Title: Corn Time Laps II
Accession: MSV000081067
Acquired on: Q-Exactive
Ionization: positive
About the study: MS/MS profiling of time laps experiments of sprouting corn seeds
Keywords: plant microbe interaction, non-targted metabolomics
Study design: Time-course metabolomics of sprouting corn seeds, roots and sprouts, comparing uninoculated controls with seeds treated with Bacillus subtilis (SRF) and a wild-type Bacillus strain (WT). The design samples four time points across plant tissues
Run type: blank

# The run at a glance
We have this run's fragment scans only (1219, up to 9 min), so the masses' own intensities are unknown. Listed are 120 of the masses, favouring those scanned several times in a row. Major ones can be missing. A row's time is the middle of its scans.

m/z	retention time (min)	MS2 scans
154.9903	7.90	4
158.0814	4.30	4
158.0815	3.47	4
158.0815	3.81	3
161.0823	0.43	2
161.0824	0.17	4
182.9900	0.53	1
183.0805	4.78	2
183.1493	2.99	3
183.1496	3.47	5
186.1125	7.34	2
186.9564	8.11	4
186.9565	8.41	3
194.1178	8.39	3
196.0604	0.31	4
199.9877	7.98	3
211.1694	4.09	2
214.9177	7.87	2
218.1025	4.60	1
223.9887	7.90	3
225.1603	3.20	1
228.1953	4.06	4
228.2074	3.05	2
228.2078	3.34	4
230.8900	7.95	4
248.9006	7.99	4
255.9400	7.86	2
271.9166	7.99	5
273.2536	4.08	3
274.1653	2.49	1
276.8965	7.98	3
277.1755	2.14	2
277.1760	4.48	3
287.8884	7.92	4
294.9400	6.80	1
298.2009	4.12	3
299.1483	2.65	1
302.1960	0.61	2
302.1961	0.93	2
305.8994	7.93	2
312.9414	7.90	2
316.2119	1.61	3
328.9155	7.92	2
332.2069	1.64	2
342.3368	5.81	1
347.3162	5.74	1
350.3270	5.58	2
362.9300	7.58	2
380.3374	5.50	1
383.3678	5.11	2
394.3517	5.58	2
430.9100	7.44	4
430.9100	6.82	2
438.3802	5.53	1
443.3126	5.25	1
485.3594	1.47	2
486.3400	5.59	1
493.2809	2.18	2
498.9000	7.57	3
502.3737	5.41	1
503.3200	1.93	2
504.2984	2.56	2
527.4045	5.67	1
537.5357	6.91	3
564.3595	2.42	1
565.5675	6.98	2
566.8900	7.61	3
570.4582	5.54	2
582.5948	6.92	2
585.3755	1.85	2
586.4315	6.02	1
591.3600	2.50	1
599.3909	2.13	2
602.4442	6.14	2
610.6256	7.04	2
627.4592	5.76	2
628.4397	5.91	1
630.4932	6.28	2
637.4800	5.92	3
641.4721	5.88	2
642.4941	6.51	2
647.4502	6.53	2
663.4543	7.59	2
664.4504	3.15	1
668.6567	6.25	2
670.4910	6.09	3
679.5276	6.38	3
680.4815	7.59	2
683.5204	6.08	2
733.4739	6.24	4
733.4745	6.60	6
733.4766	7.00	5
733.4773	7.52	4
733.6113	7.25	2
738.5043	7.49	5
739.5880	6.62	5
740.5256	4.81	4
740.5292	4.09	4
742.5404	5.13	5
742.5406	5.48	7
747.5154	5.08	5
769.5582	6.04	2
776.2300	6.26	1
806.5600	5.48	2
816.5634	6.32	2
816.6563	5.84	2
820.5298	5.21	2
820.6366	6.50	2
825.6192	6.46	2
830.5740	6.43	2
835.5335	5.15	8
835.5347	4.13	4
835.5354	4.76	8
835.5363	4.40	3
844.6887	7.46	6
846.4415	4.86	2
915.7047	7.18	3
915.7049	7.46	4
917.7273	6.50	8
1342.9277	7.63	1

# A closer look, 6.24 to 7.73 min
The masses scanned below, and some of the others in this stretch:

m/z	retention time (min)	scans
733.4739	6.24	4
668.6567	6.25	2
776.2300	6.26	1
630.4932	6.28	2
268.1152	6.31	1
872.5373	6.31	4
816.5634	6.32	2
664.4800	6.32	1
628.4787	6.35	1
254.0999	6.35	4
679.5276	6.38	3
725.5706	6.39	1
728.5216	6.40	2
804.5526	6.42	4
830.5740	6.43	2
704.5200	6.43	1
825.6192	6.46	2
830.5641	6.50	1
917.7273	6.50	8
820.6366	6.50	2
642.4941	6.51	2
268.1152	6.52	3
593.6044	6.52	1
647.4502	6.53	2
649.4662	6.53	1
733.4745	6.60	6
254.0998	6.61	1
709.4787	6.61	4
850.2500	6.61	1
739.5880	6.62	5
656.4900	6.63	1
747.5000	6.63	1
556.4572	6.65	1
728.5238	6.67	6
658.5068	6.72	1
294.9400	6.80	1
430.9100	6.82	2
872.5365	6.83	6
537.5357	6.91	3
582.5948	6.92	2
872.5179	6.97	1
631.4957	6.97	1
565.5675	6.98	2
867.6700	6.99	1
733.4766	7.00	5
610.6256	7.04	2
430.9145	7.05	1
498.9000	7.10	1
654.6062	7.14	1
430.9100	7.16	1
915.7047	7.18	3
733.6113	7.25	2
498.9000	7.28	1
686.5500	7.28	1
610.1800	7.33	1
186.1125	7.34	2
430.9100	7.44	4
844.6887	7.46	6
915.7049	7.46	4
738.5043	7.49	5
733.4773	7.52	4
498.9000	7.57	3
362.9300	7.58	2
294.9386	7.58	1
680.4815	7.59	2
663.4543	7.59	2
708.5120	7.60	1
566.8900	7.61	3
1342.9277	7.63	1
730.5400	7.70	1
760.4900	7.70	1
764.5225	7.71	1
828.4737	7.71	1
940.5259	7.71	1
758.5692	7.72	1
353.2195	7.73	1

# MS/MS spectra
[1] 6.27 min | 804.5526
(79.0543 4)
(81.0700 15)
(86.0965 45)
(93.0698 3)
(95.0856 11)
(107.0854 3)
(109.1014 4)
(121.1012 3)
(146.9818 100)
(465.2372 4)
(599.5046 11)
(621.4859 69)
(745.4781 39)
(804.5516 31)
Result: The ion is C44H80NNaO8P+.
Peaks:
79.0543 = C6H7+
81.0700 = C6H9+
86.0965 = C5H12N+
95.0856 = C7H11+
109.1014 = C8H13+
146.9818 = C2H5NaO4P+
599.5046 = C39H67O4+
745.4781 = C41H71NaO8P+
804.5516 = precursor

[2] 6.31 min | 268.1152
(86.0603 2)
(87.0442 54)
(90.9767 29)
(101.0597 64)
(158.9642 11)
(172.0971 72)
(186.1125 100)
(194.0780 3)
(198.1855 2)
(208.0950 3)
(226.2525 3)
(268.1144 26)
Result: Best ion formula, uncertain: C11H19NNaO5+. This ion alone may not settle the call.
Peaks:
87.0442 = C4H7O2+
101.0597 = C5H9O2+
172.0971 = C8H14NO3+
186.1125 = C9H16NO3+
268.1144 = precursor

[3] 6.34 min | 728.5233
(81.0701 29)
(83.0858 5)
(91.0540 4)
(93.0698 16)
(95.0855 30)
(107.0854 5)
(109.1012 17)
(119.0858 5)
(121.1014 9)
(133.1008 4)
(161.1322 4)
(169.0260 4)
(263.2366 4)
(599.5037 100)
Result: [M+NH4]+ of C40H71O8P; probably CCCCCC=CCC=CCCCCCCCC(=O)OCC(COP(=O)(O)OC)OC(=O)CCCCCCCC=CCC=CCCCCC or a near isomer. Class: Glycerophospholipids.
Peaks:
81.0701 = C6H9+
83.0858 = C6H11+
91.0540 = C7H7+
93.0698 = C7H9+
95.0855 = C7H11+
107.0854 = C8H11+
109.1012 = C8H13+
119.0858 = C9H11+
121.1014 = C9H13+
169.0260 = C4H10O5P+
263.2366 = C18H31O+
599.5037 = C39H67O4+

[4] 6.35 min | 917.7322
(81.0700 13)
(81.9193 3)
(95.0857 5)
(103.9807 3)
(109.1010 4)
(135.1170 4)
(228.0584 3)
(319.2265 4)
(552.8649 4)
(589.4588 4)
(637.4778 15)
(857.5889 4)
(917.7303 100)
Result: Small ions: 135.1170 C10H15+, 109.1010 C8H13+, 95.0857 C7H11+, 81.0700 C6H9+.

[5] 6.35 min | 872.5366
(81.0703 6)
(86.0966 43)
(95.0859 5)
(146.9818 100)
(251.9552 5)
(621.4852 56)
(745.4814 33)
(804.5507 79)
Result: Small ions: 86.0966 C5H12N+, 81.0703 C6H9+. Commonly read as 86.0966 (leucine or isoleucine immonium), though other structures fit.

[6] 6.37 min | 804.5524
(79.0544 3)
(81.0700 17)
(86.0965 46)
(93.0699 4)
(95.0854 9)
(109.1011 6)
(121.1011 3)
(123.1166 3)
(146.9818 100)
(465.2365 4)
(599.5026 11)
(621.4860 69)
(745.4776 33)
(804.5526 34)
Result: The ion is C44H80NNaO8P+.
Peaks:
81.0700 = C6H9+
86.0965 = C5H12N+
95.0854 = C7H11+
109.1011 = C8H13+
146.9818 = C2H5NaO4P+
745.4776 = C41H71NaO8P+
804.5526 = precursor

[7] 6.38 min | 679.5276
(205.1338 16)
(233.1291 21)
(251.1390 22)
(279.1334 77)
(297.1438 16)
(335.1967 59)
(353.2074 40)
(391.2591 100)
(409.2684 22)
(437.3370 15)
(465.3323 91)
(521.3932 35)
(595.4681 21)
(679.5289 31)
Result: Tentative formulas, best first: C39H71N2O7+ 0.10.

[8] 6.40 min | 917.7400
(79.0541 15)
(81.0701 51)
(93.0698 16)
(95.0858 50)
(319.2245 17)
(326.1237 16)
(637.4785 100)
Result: Small ions: 95.0858 C7H11+, 93.0698 C7H9+, 81.0701 C6H9+, 79.0541 C6H7+.

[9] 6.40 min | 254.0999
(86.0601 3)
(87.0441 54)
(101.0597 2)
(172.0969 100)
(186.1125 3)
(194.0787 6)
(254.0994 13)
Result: Tentatively 2-[acetyl(2-acetyloxyethyl)amino]ethyl acetate, CC(=O)OCCN(CCOC(C)=O)C(C)=O (C10H17NO5, [M+Na]+).
Peaks:
87.0441 = C4H7O2+
172.0969 = C8H14NO3+
194.0787 = C8H13NNaO3+
254.0994 = precursor
Chance of each structure for C10H17NO5 [M+Na]+:
2-[acetyl(2-acetyloxyethyl)amino]ethyl acetate, CC(=O)OCCN(CCOC(C)=O)C(C)=O, p=0.65
not listed, p=0.35

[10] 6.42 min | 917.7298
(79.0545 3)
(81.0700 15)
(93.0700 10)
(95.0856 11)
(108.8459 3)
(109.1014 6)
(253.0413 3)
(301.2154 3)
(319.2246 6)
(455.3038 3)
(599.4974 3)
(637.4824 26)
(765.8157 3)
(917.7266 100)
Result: Small ions: 109.1014 C8H13+, 95.0856 C7H11+, 93.0700 C7H9+, 81.0700 C6H9+, 79.0545 C6H7+.

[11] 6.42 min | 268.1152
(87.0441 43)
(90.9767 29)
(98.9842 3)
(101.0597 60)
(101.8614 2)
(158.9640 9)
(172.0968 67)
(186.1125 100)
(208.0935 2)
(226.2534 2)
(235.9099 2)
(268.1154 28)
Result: Ion C11H19NNaO5+, likely [M+Na]+ of C11H19NO5; structure open. This ion alone may not settle the call.
Peaks:
87.0441 = C4H7O2+
101.0597 = C5H9O2+
172.0968 = C8H14NO3+
186.1125 = C9H16NO3+
268.1154 = precursor

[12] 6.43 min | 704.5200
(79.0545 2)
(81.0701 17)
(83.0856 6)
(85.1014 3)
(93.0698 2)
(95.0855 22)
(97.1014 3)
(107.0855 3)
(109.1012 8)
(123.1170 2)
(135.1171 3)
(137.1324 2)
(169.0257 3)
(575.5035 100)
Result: Tentatively CCCCCC=CCC=CCCCCCCCC(=O)OC(COC(=O)CCCCCCCCCCCCCCC)COP(=O)(O)OC or a related isomer (C38H71O8P, [M+NH4]+).
Peaks:
81.0701 = C6H9+
83.0856 = C6H11+
95.0855 = C7H11+
109.1012 = C8H13+
575.5035 = C37H67O4+

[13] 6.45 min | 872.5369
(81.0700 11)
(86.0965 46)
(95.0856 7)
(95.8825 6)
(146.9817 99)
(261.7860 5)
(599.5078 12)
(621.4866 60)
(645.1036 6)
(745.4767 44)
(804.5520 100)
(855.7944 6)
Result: Small ions: 95.0856 C7H11+, 86.0965 C5H12N+, 81.0700 C6H9+. Commonly read as 86.0965 (leucine or isoleucine immonium), though other structures fit.

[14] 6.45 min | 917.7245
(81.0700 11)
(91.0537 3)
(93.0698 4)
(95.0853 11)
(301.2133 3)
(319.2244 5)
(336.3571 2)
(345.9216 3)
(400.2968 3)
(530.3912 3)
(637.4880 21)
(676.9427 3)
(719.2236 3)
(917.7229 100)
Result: Best ion formula, uncertain: C57H98NaO7+.
Peaks:
81.0700 = C6H9+
91.0537 = C7H7+
93.0698 = C7H9+
95.0853 = C7H11+
301.2133 = C18H30NaO2+
319.2244 = C18H32NaO3+
917.7229 = precursor

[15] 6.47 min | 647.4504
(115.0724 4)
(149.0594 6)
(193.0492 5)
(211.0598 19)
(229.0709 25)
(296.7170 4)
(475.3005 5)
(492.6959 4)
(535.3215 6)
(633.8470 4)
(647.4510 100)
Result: Best ion formula, uncertain: C36H64NaO8+.
Peaks:
149.0594 = C9H9O2+
193.0492 = C10H9O4+
211.0598 = C10H11O5+
229.0709 = C10H13O6+
647.4510 = precursor

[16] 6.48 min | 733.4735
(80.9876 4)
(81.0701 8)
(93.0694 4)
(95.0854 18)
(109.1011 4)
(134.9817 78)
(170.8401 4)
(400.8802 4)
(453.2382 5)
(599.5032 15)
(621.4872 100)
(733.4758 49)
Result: Best ion formula, uncertain: C40H71NaO8P+.
Peaks:
81.0701 = C6H9+
93.0694 = C7H9+
95.0854 = C7H11+
109.1011 = C8H13+
134.9817 = CH5NaO4P+
733.4758 = precursor

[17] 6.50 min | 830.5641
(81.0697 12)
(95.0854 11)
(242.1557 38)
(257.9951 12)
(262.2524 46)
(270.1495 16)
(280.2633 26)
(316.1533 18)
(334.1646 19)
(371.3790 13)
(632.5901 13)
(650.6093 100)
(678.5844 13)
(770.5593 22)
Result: Small ions: 95.0854 C7H11+, 81.0697 C6H9+.

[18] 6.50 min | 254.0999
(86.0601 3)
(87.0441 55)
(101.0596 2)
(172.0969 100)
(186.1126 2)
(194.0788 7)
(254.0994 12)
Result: Tentatively 2-[acetyl(2-acetyloxyethyl)amino]ethyl acetate, CC(=O)OCCN(CCOC(C)=O)C(C)=O (C10H17NO5, [M+Na]+). Class: Carboxylic acids and derivatives.
Peaks:
87.0441 = C4H7O2+
172.0969 = C8H14NO3+
194.0788 = C8H13NNaO3+
254.0994 = precursor
Chance of each structure for C10H17NO5 [M+Na]+:
2-[acetyl(2-acetyloxyethyl)amino]ethyl acetate, CC(=O)OCCN(CCOC(C)=O)C(C)=O, p=0.65
not listed, p=0.35

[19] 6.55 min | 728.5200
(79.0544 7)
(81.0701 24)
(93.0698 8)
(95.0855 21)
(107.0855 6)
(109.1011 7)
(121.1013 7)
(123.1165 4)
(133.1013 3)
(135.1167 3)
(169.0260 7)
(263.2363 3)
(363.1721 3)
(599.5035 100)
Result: [M+NH4]+ of C40H71O8P; probably CCCCCC=CCC=CCCCCCCCC(=O)OCC(COP(=O)(O)OC)OC(=O)CCCCCCCC=CCC=CCCCCC or a near isomer.
Peaks:
79.0544 = C6H7+
81.0701 = C6H9+
93.0698 = C7H9+
95.0855 = C7H11+
107.0855 = C8H11+
109.1011 = C8H13+
121.1013 = C9H13+
169.0260 = C4H10O5P+
599.5035 = C39H67O4+

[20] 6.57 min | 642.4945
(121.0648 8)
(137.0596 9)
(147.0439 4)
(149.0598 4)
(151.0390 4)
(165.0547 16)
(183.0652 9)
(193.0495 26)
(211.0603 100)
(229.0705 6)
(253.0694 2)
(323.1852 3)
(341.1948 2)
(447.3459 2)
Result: Tentatively 4,6-bis(tridecoxycarbonyl)cyclohexane-1,3-dicarboxylic acid, CCCCCCCCCCCCCOC(=O)C1CC(C(=O)OCCCCCCCCCCCCC)C(C(=O)O)CC1C(=O)O or a related isomer (C36H64O8, [M+NH4]+). Class: Carboxylic acids and derivatives.
Peaks:
121.0648 = C8H9O+
137.0596 = C8H9O2+
151.0390 = C8H7O3+
165.0547 = C9H9O3+
183.0652 = C9H11O4+
193.0495 = C10H9O4+
211.0603 = C10H11O5+
229.0705 = C10H13O6+

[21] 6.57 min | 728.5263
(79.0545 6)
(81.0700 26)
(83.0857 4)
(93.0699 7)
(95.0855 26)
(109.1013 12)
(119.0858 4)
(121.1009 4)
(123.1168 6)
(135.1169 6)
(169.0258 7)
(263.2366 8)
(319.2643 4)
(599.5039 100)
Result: [M+NH4]+ of C40H71O8P; probably CCCCCC=CCC=CCCCCCCCC(=O)OCC(COP(=O)(O)OC)OC(=O)CCCCCCCC=CCC=CCCCCC or a near isomer. Class: Glycerophospholipids.
Peaks:
79.0545 = C6H7+
81.0700 = C6H9+
93.0699 = C7H9+
95.0855 = C7H11+
109.1013 = C8H13+
123.1168 = C9H15+
135.1169 = C10H15+
169.0258 = C4H10O5P+
263.2366 = C18H31O+
599.5039 = C39H67O4+

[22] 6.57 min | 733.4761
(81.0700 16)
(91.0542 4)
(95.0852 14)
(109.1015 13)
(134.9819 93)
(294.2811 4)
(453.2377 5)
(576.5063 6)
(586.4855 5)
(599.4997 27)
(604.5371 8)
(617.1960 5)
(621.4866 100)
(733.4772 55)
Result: Best ion formula, uncertain: C40H71NaO8P+.
Peaks:
81.0700 = C6H9+
91.0542 = C7H7+
95.0852 = C7H11+
109.1015 = C8H13+
134.9819 = CH5NaO4P+
453.2377 = C22H39NaO6P+
599.4997 = C37H68NaO4+
733.4772 = precursor

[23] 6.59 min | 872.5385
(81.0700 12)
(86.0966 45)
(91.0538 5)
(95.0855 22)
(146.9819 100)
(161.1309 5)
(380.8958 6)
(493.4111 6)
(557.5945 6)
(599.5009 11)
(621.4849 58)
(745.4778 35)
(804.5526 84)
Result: Small ions: 95.0855 C7H11+, 91.0538 C7H7+, 86.0966 C5H12N+, 81.0700 C6H9+. Commonly read as 86.0966 (leucine or isoleucine immonium), though other structures fit.

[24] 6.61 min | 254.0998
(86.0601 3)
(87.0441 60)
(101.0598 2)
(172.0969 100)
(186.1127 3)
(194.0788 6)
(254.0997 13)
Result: Tentatively 2-[acetyl(2-acetyloxyethyl)amino]ethyl acetate, CC(=O)OCCN(CCOC(C)=O)C(C)=O (C10H17NO5, [M+Na]+). Class: Carboxylic acids and derivatives.
Peaks:
87.0441 = C4H7O2+
172.0969 = C8H14NO3+
194.0788 = C8H13NNaO3+
254.0997 = precursor
Chance of each structure for C10H17NO5 [M+Na]+:
2-[acetyl(2-acetyloxyethyl)amino]ethyl acetate, CC(=O)OCCN(CCOC(C)=O)C(C)=O, p=0.65
not listed, p=0.35

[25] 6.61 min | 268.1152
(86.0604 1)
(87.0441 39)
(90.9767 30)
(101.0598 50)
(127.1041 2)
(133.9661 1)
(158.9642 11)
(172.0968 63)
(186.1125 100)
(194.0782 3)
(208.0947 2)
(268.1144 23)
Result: Best ion formula, uncertain: C11H19NNaO5+. This ion alone may not settle the call.
Peaks:
87.0441 = C4H7O2+
101.0598 = C5H9O2+
172.0968 = C8H14NO3+
186.1125 = C9H16NO3+
268.1144 = precursor

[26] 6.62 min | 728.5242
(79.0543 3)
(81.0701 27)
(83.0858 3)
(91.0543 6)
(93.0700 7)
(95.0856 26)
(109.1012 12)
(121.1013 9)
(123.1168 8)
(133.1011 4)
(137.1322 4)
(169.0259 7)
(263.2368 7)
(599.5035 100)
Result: [M+NH4]+ of C40H71O8P; probably CCCCCC=CCC=CCCCCCCCC(=O)OCC(COP(=O)(O)OC)OC(=O)CCCCCCCC=CCC=CCCCCC or a near isomer. Class: Glycerophospholipids.
Peaks:
81.0701 = C6H9+
91.0543 = C7H7+
93.0700 = C7H9+
95.0856 = C7H11+
109.1012 = C8H13+
121.1013 = C9H13+
123.1168 = C9H15+
169.0259 = C4H10O5P+
263.2368 = C18H31O+
599.5035 = C39H67O4+

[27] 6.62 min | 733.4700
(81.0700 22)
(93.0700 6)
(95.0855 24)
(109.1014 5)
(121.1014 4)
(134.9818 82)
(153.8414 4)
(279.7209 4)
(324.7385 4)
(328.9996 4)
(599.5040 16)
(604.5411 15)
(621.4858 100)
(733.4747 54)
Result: Best ion formula, uncertain: C40H69NaO8P+. The selected precursor is its M+2 isotope peak.

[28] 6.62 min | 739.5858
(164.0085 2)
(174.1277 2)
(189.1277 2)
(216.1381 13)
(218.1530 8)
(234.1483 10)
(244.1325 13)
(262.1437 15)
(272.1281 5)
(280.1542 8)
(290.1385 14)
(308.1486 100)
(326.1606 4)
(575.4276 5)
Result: Tentative formulas, best first: C42H79N2O8+ 0.11.

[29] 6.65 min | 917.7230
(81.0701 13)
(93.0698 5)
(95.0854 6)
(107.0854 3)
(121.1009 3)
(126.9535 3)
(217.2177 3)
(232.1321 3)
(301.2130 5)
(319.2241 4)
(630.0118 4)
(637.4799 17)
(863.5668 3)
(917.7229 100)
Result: Best ion formula, uncertain: C57H98NaO7+.
Peaks:
81.0701 = C6H9+
93.0698 = C7H9+
95.0854 = C7H11+
107.0854 = C8H11+
121.1009 = C9H13+
301.2130 = C18H30NaO2+
319.2241 = C18H32NaO3+
637.4799 = C39H66NaO5+
917.7229 = precursor

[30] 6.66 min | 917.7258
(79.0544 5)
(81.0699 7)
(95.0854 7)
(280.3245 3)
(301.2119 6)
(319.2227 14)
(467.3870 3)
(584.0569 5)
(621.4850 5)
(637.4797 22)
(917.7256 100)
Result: Best ion formula, uncertain: C57H98NaO7+.
Peaks:
79.0544 = C6H7+
81.0699 = C6H9+
95.0854 = C7H11+
621.4850 = C39H66NaO4+
637.4797 = C39H66NaO5+
917.7256 = precursor

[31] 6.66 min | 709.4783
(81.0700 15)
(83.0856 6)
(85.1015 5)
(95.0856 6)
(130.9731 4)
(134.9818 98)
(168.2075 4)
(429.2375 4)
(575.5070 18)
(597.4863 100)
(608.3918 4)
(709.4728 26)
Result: Ion C38H71NaO8P+, likely [M+Na]+ of C38H71O8P; structure open.

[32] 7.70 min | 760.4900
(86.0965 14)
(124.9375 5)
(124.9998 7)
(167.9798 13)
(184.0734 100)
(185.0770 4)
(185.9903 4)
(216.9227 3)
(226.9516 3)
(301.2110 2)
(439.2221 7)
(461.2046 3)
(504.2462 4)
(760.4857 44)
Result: Best ion formula, uncertain: C41H72NNaO8P+. Class: Glycerophospholipids. A better scan would help confirm this.
Peaks:
86.0965 = C5H12N+
439.2221 = C21H37NaO6P+
760.4857 = precursor

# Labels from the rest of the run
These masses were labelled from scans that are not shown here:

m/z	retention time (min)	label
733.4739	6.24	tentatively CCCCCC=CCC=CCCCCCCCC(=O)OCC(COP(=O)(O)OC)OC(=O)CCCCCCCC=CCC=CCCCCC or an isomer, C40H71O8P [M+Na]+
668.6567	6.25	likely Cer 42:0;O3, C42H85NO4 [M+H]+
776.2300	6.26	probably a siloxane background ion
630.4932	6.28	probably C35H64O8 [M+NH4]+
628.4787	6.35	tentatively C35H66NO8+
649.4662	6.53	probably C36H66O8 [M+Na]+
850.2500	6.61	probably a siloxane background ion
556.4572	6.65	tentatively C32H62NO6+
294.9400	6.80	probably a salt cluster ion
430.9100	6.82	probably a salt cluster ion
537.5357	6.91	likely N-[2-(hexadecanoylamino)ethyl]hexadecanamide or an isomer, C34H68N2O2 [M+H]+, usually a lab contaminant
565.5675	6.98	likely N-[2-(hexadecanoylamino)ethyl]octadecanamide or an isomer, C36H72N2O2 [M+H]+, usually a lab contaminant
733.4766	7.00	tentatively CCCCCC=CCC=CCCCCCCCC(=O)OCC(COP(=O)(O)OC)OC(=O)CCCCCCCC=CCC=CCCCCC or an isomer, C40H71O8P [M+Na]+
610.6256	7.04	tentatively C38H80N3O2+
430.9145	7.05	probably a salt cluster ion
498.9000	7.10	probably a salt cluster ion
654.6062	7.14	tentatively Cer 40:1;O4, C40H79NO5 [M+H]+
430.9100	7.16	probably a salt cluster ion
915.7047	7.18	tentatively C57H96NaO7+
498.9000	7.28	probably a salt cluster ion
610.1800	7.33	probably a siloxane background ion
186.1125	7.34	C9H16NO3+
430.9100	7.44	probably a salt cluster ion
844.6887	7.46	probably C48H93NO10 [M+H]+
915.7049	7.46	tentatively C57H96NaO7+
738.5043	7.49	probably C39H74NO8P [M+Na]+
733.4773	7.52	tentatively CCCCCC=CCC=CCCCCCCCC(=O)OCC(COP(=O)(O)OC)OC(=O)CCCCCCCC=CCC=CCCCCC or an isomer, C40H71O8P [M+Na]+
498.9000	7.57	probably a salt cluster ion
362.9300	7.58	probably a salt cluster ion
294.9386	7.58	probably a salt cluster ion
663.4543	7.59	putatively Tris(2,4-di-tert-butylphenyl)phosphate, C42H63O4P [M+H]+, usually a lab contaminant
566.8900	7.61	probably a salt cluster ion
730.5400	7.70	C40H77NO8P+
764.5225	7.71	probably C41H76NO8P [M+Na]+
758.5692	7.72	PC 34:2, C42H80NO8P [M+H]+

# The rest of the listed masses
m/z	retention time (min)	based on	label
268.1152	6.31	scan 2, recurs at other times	tentatively C11H19NNaO5+ (perhaps background, or a peak's tail)
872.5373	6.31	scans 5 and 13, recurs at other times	unknown (perhaps background, or a peak's tail)
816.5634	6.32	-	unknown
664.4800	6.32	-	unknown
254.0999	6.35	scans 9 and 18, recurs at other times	tentatively 2-[acetyl(2-acetyloxyethyl)amino]ethyl acetate, C10H17NO5 [M+Na]+, usually a lab contaminant (perhaps background, or a peak's tail)
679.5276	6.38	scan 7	unknown
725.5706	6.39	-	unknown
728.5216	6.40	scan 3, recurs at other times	likely CCCCCC=CCC=CCCCCCCCC(=O)OCC(COP(=O)(O)OC)OC(=O)CCCCCCCC=CCC=CCCCCC or an isomer, C40H71O8P [M+NH4]+ (perhaps background, or a peak's tail)
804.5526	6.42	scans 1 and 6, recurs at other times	C44H80NNaO8P+ (perhaps background, or a peak's tail)
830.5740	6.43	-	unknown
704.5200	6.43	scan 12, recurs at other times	tentatively CCCCCC=CCC=CCCCCCCCC(=O)OC(COC(=O)CCCCCCCCCCCCCCC)COP(=O)(O)OC or an isomer, C38H71O8P [M+NH4]+ (perhaps background, or a peak's tail)
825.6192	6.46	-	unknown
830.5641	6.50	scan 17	unknown
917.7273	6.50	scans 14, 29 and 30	tentatively C57H98NaO7+
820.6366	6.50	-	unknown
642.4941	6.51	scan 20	tentatively 4,6-bis(tridecoxycarbonyl)cyclohexane-1,3-dicarboxylic acid or an isomer, C36H64O8 [M+NH4]+, usually a lab contaminant
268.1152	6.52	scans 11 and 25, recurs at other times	probably C11H19NO5 [M+Na]+ (perhaps background, or a peak's tail)
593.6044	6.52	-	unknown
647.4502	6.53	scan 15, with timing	probably [M+Na]+ of the molecule that gives 642.4941 (C36H64O8), usually a lab contaminant
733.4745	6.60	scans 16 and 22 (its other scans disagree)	tentatively C40H71NaO8P+
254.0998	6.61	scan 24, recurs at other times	tentatively 2-[acetyl(2-acetyloxyethyl)amino]ethyl acetate, C10H17NO5 [M+Na]+, usually a lab contaminant (perhaps background, or a peak's tail)
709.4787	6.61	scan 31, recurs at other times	probably C38H71O8P [M+Na]+ (perhaps background, or a peak's tail)
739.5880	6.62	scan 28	unknown
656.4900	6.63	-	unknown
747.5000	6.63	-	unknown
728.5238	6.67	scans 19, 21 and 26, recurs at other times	likely CCCCCC=CCC=CCCCCCCCC(=O)OCC(COP(=O)(O)OC)OC(=O)CCCCCCCC=CCC=CCCCCC or an isomer, C40H71O8P [M+NH4]+ (perhaps background, or a peak's tail)
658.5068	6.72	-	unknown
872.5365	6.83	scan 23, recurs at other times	unknown (perhaps background, or a peak's tail)
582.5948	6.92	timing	probably [M+NH4]+ of the molecule that gives 565.5675 (likely N-[2-(hexadecanoylamino)ethyl]octadecanamide or an isomer), usually a lab contaminant
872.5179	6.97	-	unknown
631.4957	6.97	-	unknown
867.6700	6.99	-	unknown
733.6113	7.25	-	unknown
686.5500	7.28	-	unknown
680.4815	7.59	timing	probably [M+NH4]+ of the molecule that gives 663.4543 (putatively Tris(2,4-di-tert-butylphenyl)phosphate), usually a lab contaminant
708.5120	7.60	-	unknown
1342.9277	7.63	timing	probably [2M+NH4]+ of the molecule that gives 663.4543 (putatively Tris(2,4-di-tert-butylphenyl)phosphate), usually a lab contaminant
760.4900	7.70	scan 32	tentatively C41H72NNaO8P+
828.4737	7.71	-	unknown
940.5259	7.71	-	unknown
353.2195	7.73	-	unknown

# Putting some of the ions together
- At 6.51 min, 2 masses probably come from one molecule, tentatively 4,6-bis(tridecoxycarbonyl)cyclohexane-1,3-dicarboxylic acid or an isomer (C36H64O8), usually a lab contaminant: 642.4941 [M+NH4]+ and 647.4502 [M+Na]+.
- At 6.98 min, 2 masses probably come from one molecule, likely N-[2-(hexadecanoylamino)ethyl]octadecanamide or an isomer (C36H72N2O2), usually a lab contaminant: 565.5675 [M+H]+ and 582.5948 [M+NH4]+.
- At 7.59 min, 3 masses probably come from one molecule, putatively Tris(2,4-di-tert-butylphenyl)phosphate (C42H63O4P), usually a lab contaminant: 663.4543 [M+H]+, 680.4815 [M+NH4]+ and 1342.9277 [2M+NH4]+.